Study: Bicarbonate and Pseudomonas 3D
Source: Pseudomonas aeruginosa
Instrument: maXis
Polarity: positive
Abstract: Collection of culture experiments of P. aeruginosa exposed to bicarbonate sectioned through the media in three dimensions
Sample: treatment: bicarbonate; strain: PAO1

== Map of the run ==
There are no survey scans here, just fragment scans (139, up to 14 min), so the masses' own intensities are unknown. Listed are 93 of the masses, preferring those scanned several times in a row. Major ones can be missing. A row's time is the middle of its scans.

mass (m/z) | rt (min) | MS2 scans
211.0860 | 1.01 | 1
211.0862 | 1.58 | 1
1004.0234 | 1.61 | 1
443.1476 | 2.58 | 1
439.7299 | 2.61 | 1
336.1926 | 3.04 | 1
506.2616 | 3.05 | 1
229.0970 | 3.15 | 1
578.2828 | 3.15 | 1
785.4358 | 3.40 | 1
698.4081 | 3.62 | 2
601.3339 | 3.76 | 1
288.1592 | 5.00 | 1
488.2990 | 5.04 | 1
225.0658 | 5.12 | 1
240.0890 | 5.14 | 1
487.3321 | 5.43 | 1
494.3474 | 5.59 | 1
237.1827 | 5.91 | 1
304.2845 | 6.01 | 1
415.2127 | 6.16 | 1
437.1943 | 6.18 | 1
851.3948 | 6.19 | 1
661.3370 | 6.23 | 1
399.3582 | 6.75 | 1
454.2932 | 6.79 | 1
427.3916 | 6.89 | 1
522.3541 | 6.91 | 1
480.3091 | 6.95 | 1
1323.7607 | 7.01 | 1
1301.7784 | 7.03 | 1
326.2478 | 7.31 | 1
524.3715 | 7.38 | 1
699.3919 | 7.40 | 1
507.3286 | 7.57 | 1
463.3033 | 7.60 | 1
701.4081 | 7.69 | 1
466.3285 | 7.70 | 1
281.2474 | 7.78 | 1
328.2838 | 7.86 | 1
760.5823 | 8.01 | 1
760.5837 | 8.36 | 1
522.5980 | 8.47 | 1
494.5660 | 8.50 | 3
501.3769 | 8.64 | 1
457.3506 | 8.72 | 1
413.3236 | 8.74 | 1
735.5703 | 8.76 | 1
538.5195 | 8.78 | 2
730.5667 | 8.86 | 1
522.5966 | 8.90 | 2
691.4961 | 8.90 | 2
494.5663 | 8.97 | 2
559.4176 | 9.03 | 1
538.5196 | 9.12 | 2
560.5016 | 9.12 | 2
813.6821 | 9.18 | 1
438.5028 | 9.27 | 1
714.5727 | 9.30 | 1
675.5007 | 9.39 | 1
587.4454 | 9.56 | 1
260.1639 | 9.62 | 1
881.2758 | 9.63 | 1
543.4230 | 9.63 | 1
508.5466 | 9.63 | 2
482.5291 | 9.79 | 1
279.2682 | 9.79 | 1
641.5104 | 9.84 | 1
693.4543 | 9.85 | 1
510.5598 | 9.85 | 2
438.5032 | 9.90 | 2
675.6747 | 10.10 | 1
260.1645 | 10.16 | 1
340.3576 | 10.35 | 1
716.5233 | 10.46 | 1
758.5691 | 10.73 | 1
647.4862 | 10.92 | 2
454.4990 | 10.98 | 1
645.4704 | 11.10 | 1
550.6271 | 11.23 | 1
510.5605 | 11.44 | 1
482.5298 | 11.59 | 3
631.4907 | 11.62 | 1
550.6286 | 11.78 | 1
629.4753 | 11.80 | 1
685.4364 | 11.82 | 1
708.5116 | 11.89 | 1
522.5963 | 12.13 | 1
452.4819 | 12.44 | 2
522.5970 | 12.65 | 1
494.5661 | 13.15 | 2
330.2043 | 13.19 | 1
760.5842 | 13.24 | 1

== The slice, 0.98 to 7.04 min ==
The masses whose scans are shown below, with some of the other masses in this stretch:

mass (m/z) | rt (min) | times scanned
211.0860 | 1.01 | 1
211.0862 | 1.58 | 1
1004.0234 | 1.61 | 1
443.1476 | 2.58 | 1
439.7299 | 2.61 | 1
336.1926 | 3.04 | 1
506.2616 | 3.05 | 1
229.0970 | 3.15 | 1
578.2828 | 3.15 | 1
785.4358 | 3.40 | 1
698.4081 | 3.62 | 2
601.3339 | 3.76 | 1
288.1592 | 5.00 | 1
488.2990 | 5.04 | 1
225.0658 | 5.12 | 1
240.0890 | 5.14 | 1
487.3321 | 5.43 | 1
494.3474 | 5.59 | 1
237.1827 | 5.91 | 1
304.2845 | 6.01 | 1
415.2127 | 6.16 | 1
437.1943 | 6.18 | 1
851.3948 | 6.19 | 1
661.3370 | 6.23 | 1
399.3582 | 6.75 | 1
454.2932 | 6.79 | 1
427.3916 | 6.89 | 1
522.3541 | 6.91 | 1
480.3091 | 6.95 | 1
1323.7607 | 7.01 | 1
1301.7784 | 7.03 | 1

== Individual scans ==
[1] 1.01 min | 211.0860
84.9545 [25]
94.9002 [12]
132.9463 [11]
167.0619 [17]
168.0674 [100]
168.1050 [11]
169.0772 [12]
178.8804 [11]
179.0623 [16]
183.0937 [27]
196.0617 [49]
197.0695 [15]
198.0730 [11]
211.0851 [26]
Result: Likely formula C13H10N2O ([M+H]+, ion C13H11N2O+).

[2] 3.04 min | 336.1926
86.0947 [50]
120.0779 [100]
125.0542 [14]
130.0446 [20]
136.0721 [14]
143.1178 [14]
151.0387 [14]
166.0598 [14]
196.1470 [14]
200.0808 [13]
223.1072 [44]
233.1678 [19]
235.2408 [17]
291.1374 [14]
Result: Ion formula probably C17H26N3O4+.

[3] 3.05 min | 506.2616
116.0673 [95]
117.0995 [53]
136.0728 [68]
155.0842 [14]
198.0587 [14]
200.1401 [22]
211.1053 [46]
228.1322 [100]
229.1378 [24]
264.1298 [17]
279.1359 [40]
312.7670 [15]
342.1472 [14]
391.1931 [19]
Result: Ion formula probably C24H36N5O7+. Estimated probability 0.64.
Ranked candidates for C24H35N5O7 [M+H]+:
  8% CC(C)C(NC(=O)C(CCC(N)=O)NC(=O)C(N)Cc1ccc(O)cc1)C(=O)N1CCCC1C(=O)O
  5% CC(C)CC(NC(=O)C(CC(N)=O)NC(=O)C(N)Cc1ccc(O)cc1)C(=O)N1CCCC1C(=O)O
  3% CCC(C)C(NC(=O)C(N)CC(N)=O)C(=O)NC(Cc1ccc(O)cc1)C(=O)N1CCCC1C(=O)O (in silico)
  84% not listed
Peak assignments:
  155.0842 C12H11+
  200.1401 C9H18N3O2+
  228.1322 C10H18N3O3+
  264.1298 C8H18N5O5+

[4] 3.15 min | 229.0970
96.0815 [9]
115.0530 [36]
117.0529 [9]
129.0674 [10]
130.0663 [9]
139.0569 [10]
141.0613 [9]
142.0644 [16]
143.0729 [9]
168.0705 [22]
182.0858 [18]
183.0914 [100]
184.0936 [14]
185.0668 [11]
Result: Likely formula C13H12N2O2 ([M+H]+, ion C13H13N2O2+). Estimated probability 0.84.
Peak assignments:
  115.0530 C9H7+ loss of C4H6N2O2
  142.0644 C10H8N+ loss of C3H5NO2
  183.0914 C12H11N2+ loss of CH2O2

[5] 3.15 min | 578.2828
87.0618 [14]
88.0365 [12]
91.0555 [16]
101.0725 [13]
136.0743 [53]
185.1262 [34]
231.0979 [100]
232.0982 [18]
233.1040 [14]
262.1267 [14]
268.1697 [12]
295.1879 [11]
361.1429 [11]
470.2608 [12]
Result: Ion formula probably C27H40N5O9+. This scan alone may not settle the call. Estimated probability 0.75.
Peak assignments:
  231.0979 C9H15N2O5+
  232.0982 C13H14NO3+
  268.1697 C18H22NO+

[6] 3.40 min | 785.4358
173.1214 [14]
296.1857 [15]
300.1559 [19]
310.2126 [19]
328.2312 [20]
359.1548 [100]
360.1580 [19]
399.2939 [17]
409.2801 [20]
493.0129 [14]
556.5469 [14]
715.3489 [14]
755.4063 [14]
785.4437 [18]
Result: Likely formula C35H60N8O12 ([M+H]+, ion C35H61N8O12+). This scan alone may not settle the call. Estimated probability 0.75.
Peak assignments:
  310.2126 C16H28N3O3+
  755.4063 C34H57N7O12+•
  785.4437 precursor

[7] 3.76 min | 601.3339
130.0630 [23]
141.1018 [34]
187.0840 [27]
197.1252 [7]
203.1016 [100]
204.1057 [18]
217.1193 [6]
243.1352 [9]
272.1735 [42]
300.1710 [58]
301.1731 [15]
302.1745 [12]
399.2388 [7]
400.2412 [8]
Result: Likely formula C30H44N6O7 ([M+H]+, ion C30H45N6O7+). Estimated probability 0.87. Likely class: Polypeptides. This scan alone may not settle the call.
Ranked candidates for C30H44N6O7 [M+H]+:
  12% CC(C)CC(N)C(=O)NC(Cc1c[nH]c2ccccc12)C(=O)NC(C(=O)N1CCCC1C(=O)NC(CO)C(=O)O)C(C)C (in silico)
  4% CCC(C)C(N)C(=O)NC(Cc1c[nH]c2ccccc12)C(=O)NC(C(=O)N1CCCC1C(=O)NC(CO)C(=O)O)C(C)C (in silico)
  84% not listed
Peak assignments:
  141.1018 C7H13N2O+
  197.1252 C5H17N4O4+
  203.1016 C8H15N2O4+
  300.1710 C17H22N3O2+
  400.2412 C19H34N3O6+

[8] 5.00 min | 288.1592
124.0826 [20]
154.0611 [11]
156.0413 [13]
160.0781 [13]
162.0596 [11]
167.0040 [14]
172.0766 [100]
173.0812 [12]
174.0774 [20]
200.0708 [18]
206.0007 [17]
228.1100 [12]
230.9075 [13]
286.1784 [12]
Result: Likely formula C17H21NO3 ([M+H]+, ion C17H22NO3+). Some main peaks are unassigned, so the spectrum may be mixed.

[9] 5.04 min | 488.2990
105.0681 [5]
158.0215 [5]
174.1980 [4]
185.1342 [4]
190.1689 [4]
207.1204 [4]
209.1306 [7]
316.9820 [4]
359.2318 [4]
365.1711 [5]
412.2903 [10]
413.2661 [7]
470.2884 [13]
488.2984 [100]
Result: Likely formula C26H43NO6 ([M+Na]+, ion C26H43NNaO6+).

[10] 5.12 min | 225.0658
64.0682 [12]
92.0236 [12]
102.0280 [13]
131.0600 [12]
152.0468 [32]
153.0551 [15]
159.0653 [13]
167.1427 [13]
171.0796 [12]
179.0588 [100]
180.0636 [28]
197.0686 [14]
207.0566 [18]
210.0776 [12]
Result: Tentatively phenazine-1-carboxylic acid, O=C(O)c1cccc2nc3ccccc3nc12 (C13H8N2O2, [M+H]+). Some main peaks are unassigned, so the spectrum may be mixed.

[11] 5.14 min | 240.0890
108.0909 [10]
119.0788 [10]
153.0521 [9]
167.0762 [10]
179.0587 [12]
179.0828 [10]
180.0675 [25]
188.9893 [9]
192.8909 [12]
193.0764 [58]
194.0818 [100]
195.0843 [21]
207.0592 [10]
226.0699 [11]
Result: Neutral losses: C2H4O2 to 180.0675.

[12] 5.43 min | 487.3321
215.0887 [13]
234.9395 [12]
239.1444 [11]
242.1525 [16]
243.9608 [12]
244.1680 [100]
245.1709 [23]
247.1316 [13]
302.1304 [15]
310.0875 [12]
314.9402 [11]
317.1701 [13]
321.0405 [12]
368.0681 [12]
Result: Ion formula probably C32H43N2O2+. Some main peaks are unassigned, so the spectrum may be mixed.

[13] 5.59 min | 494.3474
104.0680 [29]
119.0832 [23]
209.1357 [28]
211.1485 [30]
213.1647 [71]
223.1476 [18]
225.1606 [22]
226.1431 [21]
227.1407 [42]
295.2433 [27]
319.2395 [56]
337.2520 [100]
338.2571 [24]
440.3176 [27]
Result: Likely formula C28H47NO6 ([M+H]+, ion C28H48NO6+). Some main peaks are unassigned, so the spectrum may be mixed.

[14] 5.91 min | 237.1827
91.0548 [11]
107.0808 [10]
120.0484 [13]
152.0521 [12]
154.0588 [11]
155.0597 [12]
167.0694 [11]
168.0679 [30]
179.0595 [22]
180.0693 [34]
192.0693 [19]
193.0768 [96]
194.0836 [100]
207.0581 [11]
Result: Not annotated.

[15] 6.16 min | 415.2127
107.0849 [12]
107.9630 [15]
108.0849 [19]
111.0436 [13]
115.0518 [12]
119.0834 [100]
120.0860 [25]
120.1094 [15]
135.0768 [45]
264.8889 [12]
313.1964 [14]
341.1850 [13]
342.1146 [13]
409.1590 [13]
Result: Ion formula probably C24H31O6+. This scan alone may not settle the call. Some main peaks are unassigned, so the spectrum may be mixed.

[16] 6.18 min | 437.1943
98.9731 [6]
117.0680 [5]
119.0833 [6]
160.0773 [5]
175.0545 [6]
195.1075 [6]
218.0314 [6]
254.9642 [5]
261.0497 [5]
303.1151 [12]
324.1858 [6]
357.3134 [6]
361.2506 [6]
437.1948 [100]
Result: Ion formula probably C24H30NaO6+.

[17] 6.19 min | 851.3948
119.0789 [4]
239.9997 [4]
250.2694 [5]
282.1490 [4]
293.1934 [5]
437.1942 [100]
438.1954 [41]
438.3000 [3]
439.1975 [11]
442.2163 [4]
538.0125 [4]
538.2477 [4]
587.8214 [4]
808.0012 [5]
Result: Ion formula probably C48H60NaO12+. This scan alone may not settle the call. Estimated probability 0.77.
Peak assignments:
  293.1934 C14H29O6+

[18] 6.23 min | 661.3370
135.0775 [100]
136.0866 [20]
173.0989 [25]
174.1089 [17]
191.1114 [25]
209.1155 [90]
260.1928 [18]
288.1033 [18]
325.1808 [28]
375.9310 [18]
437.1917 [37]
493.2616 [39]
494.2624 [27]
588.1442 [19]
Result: Ion formula probably C39H49O9+. Some main peaks are unassigned, so the spectrum may be mixed.

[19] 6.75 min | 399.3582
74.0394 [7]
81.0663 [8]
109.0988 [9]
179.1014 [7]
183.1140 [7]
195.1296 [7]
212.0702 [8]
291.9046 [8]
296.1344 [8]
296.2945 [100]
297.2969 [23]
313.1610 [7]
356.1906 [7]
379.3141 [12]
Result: Likely formula C23H46N2O3 ([M+H]+, ion C23H47N2O3+). Estimated probability 0.90.
Ranked candidates for C23H46N2O3 [M+H]+:
  49% pendecamaine, CCCCCCCCCCCCCCCC(=O)NCCC[N+](C)(C)CC(=O)[O-]
  51% not listed
Peak assignments:
  296.2945 C19H38NO+ loss of C4H9NO2

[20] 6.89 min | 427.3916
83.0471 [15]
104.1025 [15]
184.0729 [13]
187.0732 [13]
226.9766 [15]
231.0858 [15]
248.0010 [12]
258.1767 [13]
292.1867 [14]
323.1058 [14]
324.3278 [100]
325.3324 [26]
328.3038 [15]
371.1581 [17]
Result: Ion formula probably C25H51N2O3+. This scan alone may not settle the call. Some main peaks are unassigned, so the spectrum may be mixed.

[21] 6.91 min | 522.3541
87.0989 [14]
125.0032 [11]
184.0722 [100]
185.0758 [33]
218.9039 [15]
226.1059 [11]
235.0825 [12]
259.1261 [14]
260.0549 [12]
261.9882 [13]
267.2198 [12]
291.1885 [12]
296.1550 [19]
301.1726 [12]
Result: Ion formula probably C26H53NO7P+.

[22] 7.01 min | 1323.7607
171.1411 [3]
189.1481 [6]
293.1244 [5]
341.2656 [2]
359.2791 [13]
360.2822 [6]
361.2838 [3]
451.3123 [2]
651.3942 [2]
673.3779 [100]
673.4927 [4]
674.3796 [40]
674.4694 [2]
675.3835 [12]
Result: Ion formula probably C64H116NaO26+. This ion alone may not settle the call. Some main peaks are unassigned, so the spectrum may be mixed.

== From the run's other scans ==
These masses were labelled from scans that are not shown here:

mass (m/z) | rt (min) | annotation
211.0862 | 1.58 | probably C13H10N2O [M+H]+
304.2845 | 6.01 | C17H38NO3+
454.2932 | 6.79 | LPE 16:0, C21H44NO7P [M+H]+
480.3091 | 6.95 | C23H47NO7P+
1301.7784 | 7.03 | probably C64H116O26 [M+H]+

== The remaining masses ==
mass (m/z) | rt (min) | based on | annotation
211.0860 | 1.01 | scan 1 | probably C13H10N2O [M+H]+
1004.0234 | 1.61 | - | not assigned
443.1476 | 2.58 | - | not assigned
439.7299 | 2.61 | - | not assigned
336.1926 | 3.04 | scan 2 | tentatively C17H26N3O4+
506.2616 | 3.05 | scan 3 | tentatively C24H36N5O7+
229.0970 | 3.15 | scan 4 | probably C13H12N2O2 [M+H]+
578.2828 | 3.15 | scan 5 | tentatively C27H40N5O9+
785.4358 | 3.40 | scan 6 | probably C35H60N8O12 [M+H]+
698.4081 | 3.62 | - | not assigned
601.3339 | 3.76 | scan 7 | probably C30H44N6O7 [M+H]+
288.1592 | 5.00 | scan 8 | probably C17H21NO3 [M+H]+ (the spectrum may be mixed)
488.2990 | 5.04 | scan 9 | probably C26H43NO6 [M+Na]+
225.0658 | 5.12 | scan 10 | tentatively phenazine-1-carboxylic acid, C13H8N2O2 [M+H]+ (the spectrum may be mixed)
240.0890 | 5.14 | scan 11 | not assigned
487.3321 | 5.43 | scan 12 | tentatively C32H43N2O2+ (the spectrum may be mixed)
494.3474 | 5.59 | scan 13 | probably C28H47NO6 [M+H]+ (the spectrum may be mixed)
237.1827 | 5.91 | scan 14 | not assigned
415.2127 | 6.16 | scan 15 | tentatively C24H31O6+ (the spectrum may be mixed)
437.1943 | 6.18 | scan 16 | tentatively C24H30NaO6+
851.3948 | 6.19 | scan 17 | tentatively C48H60NaO12+
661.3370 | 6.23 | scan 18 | tentatively C39H49O9+ (the spectrum may be mixed)
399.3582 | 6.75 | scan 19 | probably C23H46N2O3 [M+H]+
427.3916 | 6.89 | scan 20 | tentatively C25H51N2O3+ (the spectrum may be mixed)
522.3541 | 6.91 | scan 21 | tentatively C26H53NO7P+
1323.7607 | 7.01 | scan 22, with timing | probably [M+Na]+ of the molecule that gives 1301.7784 (C64H116O26)

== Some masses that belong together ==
- At 7.03 min, 2 masses probably come from one molecule, C64H116O26: 1301.7784 [M+H]+ and 1323.7607 [M+Na]+.